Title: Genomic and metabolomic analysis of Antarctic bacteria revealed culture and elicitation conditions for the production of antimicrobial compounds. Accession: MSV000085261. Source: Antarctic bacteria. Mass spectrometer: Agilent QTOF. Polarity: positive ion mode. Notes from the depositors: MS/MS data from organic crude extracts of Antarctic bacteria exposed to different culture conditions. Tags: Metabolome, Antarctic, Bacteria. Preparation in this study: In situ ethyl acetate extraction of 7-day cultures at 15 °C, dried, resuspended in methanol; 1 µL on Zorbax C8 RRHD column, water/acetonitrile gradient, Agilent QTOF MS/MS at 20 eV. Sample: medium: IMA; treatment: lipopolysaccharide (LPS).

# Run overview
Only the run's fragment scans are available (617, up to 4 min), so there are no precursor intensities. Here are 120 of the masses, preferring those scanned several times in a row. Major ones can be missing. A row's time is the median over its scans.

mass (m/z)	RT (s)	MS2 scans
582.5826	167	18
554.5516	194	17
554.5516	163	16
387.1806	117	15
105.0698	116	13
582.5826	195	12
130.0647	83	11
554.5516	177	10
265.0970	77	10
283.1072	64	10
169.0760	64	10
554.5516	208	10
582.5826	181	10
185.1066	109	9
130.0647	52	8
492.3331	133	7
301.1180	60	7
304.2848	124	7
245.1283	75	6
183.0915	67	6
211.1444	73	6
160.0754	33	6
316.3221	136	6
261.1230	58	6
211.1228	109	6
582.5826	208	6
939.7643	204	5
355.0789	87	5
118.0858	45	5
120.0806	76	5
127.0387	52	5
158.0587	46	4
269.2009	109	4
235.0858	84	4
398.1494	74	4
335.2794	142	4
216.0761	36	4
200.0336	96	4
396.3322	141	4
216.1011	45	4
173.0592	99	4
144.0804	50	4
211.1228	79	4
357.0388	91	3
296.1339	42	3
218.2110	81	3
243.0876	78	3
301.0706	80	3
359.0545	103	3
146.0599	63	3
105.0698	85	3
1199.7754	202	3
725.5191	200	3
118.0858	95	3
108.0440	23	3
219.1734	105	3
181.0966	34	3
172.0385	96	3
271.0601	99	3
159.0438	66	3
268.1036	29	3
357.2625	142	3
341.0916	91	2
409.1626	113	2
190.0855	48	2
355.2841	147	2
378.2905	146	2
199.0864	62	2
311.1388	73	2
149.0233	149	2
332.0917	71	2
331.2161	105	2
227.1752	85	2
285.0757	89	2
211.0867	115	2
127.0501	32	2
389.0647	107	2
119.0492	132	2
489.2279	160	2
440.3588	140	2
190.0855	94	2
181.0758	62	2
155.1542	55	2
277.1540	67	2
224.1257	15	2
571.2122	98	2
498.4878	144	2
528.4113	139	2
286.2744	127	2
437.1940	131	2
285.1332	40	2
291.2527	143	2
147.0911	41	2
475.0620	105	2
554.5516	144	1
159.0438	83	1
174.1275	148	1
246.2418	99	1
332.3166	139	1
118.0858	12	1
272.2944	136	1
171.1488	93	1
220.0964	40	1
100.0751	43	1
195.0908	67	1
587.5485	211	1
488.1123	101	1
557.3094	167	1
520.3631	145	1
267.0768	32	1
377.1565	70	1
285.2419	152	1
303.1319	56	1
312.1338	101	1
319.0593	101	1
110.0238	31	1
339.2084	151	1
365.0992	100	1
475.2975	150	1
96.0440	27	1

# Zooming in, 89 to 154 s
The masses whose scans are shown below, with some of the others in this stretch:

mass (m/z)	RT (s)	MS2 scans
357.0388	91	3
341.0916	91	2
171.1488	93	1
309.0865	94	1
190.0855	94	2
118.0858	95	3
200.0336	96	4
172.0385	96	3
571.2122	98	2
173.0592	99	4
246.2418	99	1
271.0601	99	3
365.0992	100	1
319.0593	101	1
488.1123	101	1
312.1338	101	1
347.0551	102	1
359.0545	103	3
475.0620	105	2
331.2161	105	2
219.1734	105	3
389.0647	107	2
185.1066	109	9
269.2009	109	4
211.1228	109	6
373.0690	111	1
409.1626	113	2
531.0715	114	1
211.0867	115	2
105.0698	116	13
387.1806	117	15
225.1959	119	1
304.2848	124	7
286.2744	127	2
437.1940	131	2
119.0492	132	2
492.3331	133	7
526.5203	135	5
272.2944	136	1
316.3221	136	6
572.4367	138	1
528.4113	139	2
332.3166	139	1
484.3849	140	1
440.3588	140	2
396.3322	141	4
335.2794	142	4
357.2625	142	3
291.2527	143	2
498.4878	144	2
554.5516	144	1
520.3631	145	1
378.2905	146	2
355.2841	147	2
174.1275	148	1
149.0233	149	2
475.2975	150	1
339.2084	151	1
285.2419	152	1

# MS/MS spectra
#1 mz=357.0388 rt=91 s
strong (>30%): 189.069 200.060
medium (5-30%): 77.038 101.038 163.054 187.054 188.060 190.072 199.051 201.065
Tentative composition C21H9O6+.

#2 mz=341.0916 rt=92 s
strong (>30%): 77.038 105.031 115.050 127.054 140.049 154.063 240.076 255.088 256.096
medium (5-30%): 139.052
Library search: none. No confident formula. By mass alone: 127.054 C10H7+.

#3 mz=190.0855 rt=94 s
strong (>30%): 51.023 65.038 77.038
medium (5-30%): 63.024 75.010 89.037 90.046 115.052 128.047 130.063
Tentative composition C11H12NO2+.
Peak formulas, by exact mass:
  51.023 C4H3+ (loss of C7H9NO2)
  63.024 C5H3+ (loss of C6H9NO2)
  65.038 C5H5+ (loss of C6H7NO2)
  77.038 C6H5+ (loss of C5H7NO2)
  130.063 C9H8N+ (loss of C2H4O2)

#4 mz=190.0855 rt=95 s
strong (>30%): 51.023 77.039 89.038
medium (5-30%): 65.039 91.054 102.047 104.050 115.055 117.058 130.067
Tentative composition C11H12NO2+.
Peak formulas, by exact mass:
  51.023 C4H3+ (loss of C7H9NO2)
  65.039 C5H5+ (loss of C6H7NO2)
  77.039 C6H5+ (loss of C5H7NO2)
  89.038 C7H5+ (loss of C4H7NO2)
  91.054 C7H7+ (loss of C4H5NO2)
  104.050 C7H6N+ (loss of C4H6O2)
  115.055 C9H7+ (loss of C2H5NO2)

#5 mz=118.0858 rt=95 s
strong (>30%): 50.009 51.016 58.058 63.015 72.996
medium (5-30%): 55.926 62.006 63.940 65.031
The ion is C5H12NO2+. A better scan would help confirm this. Some main peaks are unassigned, so the spectrum may be mixed.

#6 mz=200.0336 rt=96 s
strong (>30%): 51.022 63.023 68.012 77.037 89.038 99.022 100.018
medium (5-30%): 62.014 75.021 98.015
C11H6NO3+; most likely C11H5NO3 as [M+H]+. No structure assigned.
Peak formulas, by exact mass:
  63.023 C5H3+ (loss of C6H3NO3)
  68.012 C3H2NO+ (loss of C8H4O2)
Possible structures for C11H5NO3 [M+H]+ (probability):
  benzo[f][1,2]benzoxazole-4,9-dione, O=C1c2ccccc2C(=O)c2oncc21: 0.33
  benzo[f][1,3]benzoxazole-4,9-dione, O=C1c2ccccc2C(=O)c2ocnc21: 0.11
  furo[3,2-g]quinoline-4,9-dione, O=C1c2cccnc2C(=O)c2occc21: 0.06
  something else: 0.50

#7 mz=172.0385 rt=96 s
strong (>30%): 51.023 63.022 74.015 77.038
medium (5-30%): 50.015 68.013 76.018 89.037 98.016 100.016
Tentative composition C10H6NO2+.
Peak formulas, by exact mass:
  51.023 C4H3+ (loss of C6H3NO2)
  63.022 C5H3+ (loss of C5H3NO2)
  68.013 C3H2NO+ (loss of C7H4O)
  89.037 C7H5+ (loss of C3HNO2)

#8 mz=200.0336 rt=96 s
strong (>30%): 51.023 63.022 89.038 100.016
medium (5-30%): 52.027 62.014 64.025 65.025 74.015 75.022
Tentative composition C11H6NO3+.

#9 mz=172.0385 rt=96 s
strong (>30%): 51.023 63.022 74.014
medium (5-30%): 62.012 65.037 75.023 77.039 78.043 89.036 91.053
Tentative composition C10H6NO2+.
Peak formulas, by exact mass:
  51.023 C4H3+ (loss of C6H3NO2)
  63.022 C5H3+ (loss of C5H3NO2)

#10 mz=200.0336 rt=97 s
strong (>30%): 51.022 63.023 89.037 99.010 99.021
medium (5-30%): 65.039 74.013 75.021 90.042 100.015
C11H6NO3+; most likely C11H5NO3 as [M+H]+. No structure assigned.

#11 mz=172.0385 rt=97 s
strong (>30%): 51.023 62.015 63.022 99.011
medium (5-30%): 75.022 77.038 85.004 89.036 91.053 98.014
Tentative composition C10H6NO2+.
Peak formulas, by exact mass:
  51.023 C4H3+ (loss of C6H3NO2)
  63.022 C5H3+ (loss of C5H3NO2)

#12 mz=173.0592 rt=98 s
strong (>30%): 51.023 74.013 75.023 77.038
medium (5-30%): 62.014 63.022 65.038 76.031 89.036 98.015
The ion is C11H9O2+.
Peak formulas, by exact mass:
  51.023 C4H3+ (loss of C7H6O2)
  63.022 C5H3+ (loss of C6H6O2)
  65.038 C5H5+ (loss of C6H4O2)
  77.038 C6H5+ (loss of C5H4O2)

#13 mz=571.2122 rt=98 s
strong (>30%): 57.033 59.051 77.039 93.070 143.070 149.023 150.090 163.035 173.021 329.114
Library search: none. No confident formula. By mass alone: 93.070 C7H9+, 77.039 C6H5+, 57.033 C3H5O+.

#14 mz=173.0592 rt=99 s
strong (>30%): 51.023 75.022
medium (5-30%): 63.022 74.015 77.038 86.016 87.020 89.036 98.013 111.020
The ion is C11H9O2+.
Peak formulas, by exact mass:
  51.023 C4H3+ (loss of C7H6O2)
  63.022 C5H3+ (loss of C6H6O2)
  77.038 C6H5+ (loss of C5H4O2)

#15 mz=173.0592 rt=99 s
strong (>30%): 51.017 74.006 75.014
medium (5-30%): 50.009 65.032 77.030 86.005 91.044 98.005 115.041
The ion is C11H9O2+. A better scan would help confirm this. Some main peaks are unassigned, so the spectrum may be mixed.

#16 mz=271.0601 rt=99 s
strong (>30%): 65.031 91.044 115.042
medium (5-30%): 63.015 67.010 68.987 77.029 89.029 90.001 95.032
The ion is C15H11O5+. A better scan would help confirm this. Some main peaks are unassigned, so the spectrum may be mixed.

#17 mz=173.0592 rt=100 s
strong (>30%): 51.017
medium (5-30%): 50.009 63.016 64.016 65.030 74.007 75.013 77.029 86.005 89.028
The ion is C11H9O2+. A better scan would help confirm this. Some main peaks are unassigned, so the spectrum may be mixed.

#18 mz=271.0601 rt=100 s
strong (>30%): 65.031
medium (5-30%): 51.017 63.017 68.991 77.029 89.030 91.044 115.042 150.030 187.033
The ion is C15H11O5+. A better scan would help confirm this. Some main peaks are unassigned, so the spectrum may be mixed.

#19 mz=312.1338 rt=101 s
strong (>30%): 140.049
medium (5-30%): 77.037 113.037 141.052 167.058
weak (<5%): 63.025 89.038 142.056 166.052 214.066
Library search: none. Formula candidates: C17H18N3O3+, score 0.72. If right, neutral C17H17N3O3, [M+H]+. Assuming C17H18N3O3+: fragment formulas: 140.049 C10H6N+, 113.037 C9H5+, 77.037 C6H5+.

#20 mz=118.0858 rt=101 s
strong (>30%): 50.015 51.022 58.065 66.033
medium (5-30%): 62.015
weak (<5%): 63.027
Tentative composition C5H12NO2+.
Peak formulas, by exact mass:
  51.022 C4H3+
  58.065 C3H8N+ (loss of C2H4O2)
  66.033 C4H4N+

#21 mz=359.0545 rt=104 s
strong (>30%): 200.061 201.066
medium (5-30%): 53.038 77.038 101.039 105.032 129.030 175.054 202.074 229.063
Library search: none. Formula candidates: C13H15N2O8S+, score 0.23. By mass alone: 101.039 C8H5+.

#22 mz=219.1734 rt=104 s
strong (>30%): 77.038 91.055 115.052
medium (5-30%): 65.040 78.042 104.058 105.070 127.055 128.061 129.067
C15H23O+; most likely C15H22O as [M+H]+. No structure assigned. A better scan would help confirm this.
Peak formulas, by exact mass:
  77.038 C6H5+ (loss of C9H18O)
  91.055 C7H7+ (loss of C8H16O)
  105.070 C8H9+ (loss of C7H14O)
  115.052 C9H7+

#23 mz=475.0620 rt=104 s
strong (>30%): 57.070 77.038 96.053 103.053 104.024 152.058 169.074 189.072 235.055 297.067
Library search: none. No confident formula. By mass alone: 57.070 C4H9+.

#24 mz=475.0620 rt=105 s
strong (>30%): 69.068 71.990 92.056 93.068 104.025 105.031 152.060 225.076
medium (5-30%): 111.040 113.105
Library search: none. No confident formula. By mass alone: 69.068 C5H9+.

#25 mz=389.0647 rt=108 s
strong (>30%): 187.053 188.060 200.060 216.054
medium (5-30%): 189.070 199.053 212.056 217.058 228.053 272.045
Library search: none. Formula candidates: C14H17N2O9S+, score 0.21.

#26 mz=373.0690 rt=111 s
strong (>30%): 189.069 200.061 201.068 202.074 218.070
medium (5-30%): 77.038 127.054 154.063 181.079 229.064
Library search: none. Formula candidates: C14H17N2O8S+, score 0.29. By mass alone: 127.054 C10H7+.

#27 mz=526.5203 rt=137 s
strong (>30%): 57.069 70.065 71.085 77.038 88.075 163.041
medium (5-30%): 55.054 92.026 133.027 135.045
The ion is C33H68NO3+. A better scan would help confirm this.
Peak formulas, by exact mass:
  55.054 C4H7+
  57.069 C4H9+
  71.085 C5H11+
  77.038 C6H5+

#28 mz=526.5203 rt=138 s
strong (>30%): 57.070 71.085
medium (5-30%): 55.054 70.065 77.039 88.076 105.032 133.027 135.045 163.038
The ion is C33H68NO3+. A better scan would help confirm this.
Peak formulas, by exact mass:
  55.054 C4H7+
  57.070 C4H9+
  71.085 C5H11+
  77.039 C6H5+

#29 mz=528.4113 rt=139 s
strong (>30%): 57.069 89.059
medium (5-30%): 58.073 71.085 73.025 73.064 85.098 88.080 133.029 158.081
Tentatively CCCCCCCCCCOCCOCCOCCOCCOCCOCCOCCOCCO or a related isomer (C26H54O9, [M+NH4]+). Class: Organooxygen compounds.
Peak formulas, by exact mass:
  57.069 C4H9+
  71.085 C5H11+
  73.064 C4H9O+
  89.059 C4H9O2+
  133.029 C8H5O2+
  158.081 C7H12NO3+

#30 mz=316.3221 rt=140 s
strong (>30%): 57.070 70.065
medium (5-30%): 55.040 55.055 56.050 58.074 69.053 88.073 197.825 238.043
Tentatively 2-[2-hydroxyethyl(pentadecyl)amino]ethanol, CCCCCCCCCCCCCCCN(CCO)CCO or a related isomer (C19H41NO2, [M+H]+). Class: Organonitrogen compounds.
Peak formulas, by exact mass:
  55.055 C4H7+
  56.050 C3H6N+
  57.070 C4H9+
  70.065 C4H8N+

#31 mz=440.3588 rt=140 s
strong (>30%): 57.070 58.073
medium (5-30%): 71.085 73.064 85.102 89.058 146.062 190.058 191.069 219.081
C22H50NO7+; most likely C22H46O7 as [M+NH4]+. No structure assigned. Class: Organooxygen compounds.
Peak formulas, by exact mass:
  57.070 C4H9+
  71.085 C5H11+
  73.064 C4H9O+
  85.102 C6H13+
  89.058 C4H9O2+
Possible structures for C22H46O7 [M+NH4]+ (probability):
  CCCCCCCCCCOCCOCCOCCOCCOCCOCCO: 0.50
  something else: 0.50

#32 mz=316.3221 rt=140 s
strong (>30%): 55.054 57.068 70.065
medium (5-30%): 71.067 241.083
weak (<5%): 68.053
Tentatively 2-[2-hydroxyethyl(pentadecyl)amino]ethanol, CCCCCCCCCCCCCCCN(CCO)CCO or a related isomer (C19H41NO2, [M+H]+). Class: Organonitrogen compounds.
Peak formulas, by exact mass:
  55.054 C4H7+
  57.068 C4H9+
  70.065 C4H8N+

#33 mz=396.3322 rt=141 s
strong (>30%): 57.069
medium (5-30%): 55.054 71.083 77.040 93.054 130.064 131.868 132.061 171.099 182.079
Tentative composition C20H46NO6+.
Peak formulas, by exact mass:
  55.054 C4H7+
  57.069 C4H9+
  77.040 C6H5+
  93.054 C3H9O3+
Possible structures for C20H42O6 [M+NH4]+ (probability):
  CCCCCCOCCOCCOCCOCCOCCOCCCC: 0.06
  2-[2-[2-[2-(2-decoxyethoxy)ethoxy]ethoxy]ethoxy]ethanol, CCCCCCCCCCOCCOCCOCCOCCOCCO: 0.05
  CCCCC(CC)COCCOCCOCCOCCOCCOCC (in silico): 0.05
  CCCCCCCCOCCOCCOCCOCCOCCOCC: 0.03
  something else: 0.81

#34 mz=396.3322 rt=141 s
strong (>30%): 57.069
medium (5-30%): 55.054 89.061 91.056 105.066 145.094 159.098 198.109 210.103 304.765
C20H46NO6+; most likely C20H42O6 as [M+NH4]+. No structure assigned. A better scan would help confirm this.
Peak formulas, by exact mass:
  55.054 C4H7+
  57.069 C4H9+
  89.061 C4H9O2+
Possible structures for C20H42O6 [M+NH4]+ (probability):
  2-[2-[2-[2-(2-decoxyethoxy)ethoxy]ethoxy]ethoxy]ethanol, CCCCCCCCCCOCCOCCOCCOCCOCCO: 0.27
  2-[2-[12-[2-(2-hydroxyethoxy)ethoxy]dodecoxy]ethoxy]ethanol, OCCOCCOCCCCCCCCCCCCOCCOCCO: 0.06
  something else: 0.67

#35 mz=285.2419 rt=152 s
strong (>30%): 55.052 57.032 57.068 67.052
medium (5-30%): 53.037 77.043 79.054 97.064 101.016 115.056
The ion is C17H33O3+.
Peak formulas, by exact mass:
  53.037 C4H5+
  55.052 C4H7+
  57.032 C3H5O+
  57.068 C4H9+
  79.054 C6H7+
  97.064 C6H9O+ (loss of C11H24O2)

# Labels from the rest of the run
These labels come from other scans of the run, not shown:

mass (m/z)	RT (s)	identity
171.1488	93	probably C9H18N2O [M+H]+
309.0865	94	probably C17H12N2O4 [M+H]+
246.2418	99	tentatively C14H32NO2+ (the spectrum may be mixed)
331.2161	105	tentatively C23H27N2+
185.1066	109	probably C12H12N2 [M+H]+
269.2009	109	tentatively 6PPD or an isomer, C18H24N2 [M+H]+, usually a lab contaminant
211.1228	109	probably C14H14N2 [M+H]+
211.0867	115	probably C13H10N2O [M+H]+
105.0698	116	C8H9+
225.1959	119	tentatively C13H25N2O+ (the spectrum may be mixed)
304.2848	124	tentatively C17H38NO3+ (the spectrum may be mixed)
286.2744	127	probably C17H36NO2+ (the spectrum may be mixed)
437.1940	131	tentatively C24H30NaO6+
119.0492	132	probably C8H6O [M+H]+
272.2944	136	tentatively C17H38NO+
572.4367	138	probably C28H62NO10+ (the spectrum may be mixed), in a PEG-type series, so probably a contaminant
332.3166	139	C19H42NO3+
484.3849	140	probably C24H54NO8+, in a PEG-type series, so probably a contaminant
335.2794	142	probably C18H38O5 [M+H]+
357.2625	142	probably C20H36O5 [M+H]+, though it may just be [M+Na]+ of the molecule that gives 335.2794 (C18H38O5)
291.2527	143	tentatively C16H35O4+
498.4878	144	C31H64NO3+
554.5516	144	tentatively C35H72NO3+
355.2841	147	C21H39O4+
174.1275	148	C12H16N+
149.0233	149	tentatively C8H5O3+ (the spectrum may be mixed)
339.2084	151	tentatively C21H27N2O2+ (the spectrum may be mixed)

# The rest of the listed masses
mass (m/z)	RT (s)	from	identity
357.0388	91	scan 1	tentatively C21H9O6+
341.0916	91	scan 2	not assigned
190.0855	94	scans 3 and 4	tentatively C11H12NO2+
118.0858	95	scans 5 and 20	probably C5H12NO2+ (the spectrum may be mixed)
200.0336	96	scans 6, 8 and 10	probably C11H5NO3 [M+H]+
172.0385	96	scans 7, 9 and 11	tentatively C10H6NO2+
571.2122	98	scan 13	not assigned
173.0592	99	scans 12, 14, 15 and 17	C11H9O2+
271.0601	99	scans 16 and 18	probably C15H11O5+ (the spectrum may be mixed)
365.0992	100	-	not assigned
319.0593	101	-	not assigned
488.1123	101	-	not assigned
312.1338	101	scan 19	not assigned
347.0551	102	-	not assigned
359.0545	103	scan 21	not assigned
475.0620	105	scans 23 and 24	not assigned
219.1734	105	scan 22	probably C15H22O [M+H]+
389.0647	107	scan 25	not assigned
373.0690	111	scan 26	not assigned
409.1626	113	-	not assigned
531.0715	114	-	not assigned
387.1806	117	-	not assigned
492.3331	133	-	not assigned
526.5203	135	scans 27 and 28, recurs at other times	probably C33H68NO3+ (perhaps background, or a peak's tail)
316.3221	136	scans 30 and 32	tentatively 2-[2-hydroxyethyl(pentadecyl)amino]ethanol or an isomer, C19H41NO2 [M+H]+, usually a lab contaminant
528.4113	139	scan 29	tentatively CCCCCCCCCCOCCOCCOCCOCCOCCOCCOCCOCCO or an isomer, C26H54O9 [M+NH4]+, usually a lab contaminant
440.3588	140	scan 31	probably C22H46O7 [M+NH4]+, in a PEG-type series, so probably a contaminant
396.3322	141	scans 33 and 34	probably C20H42O6 [M+NH4]+, in a PEG-type series, so probably a contaminant
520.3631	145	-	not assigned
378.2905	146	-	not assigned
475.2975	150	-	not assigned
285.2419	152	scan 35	C17H33O3+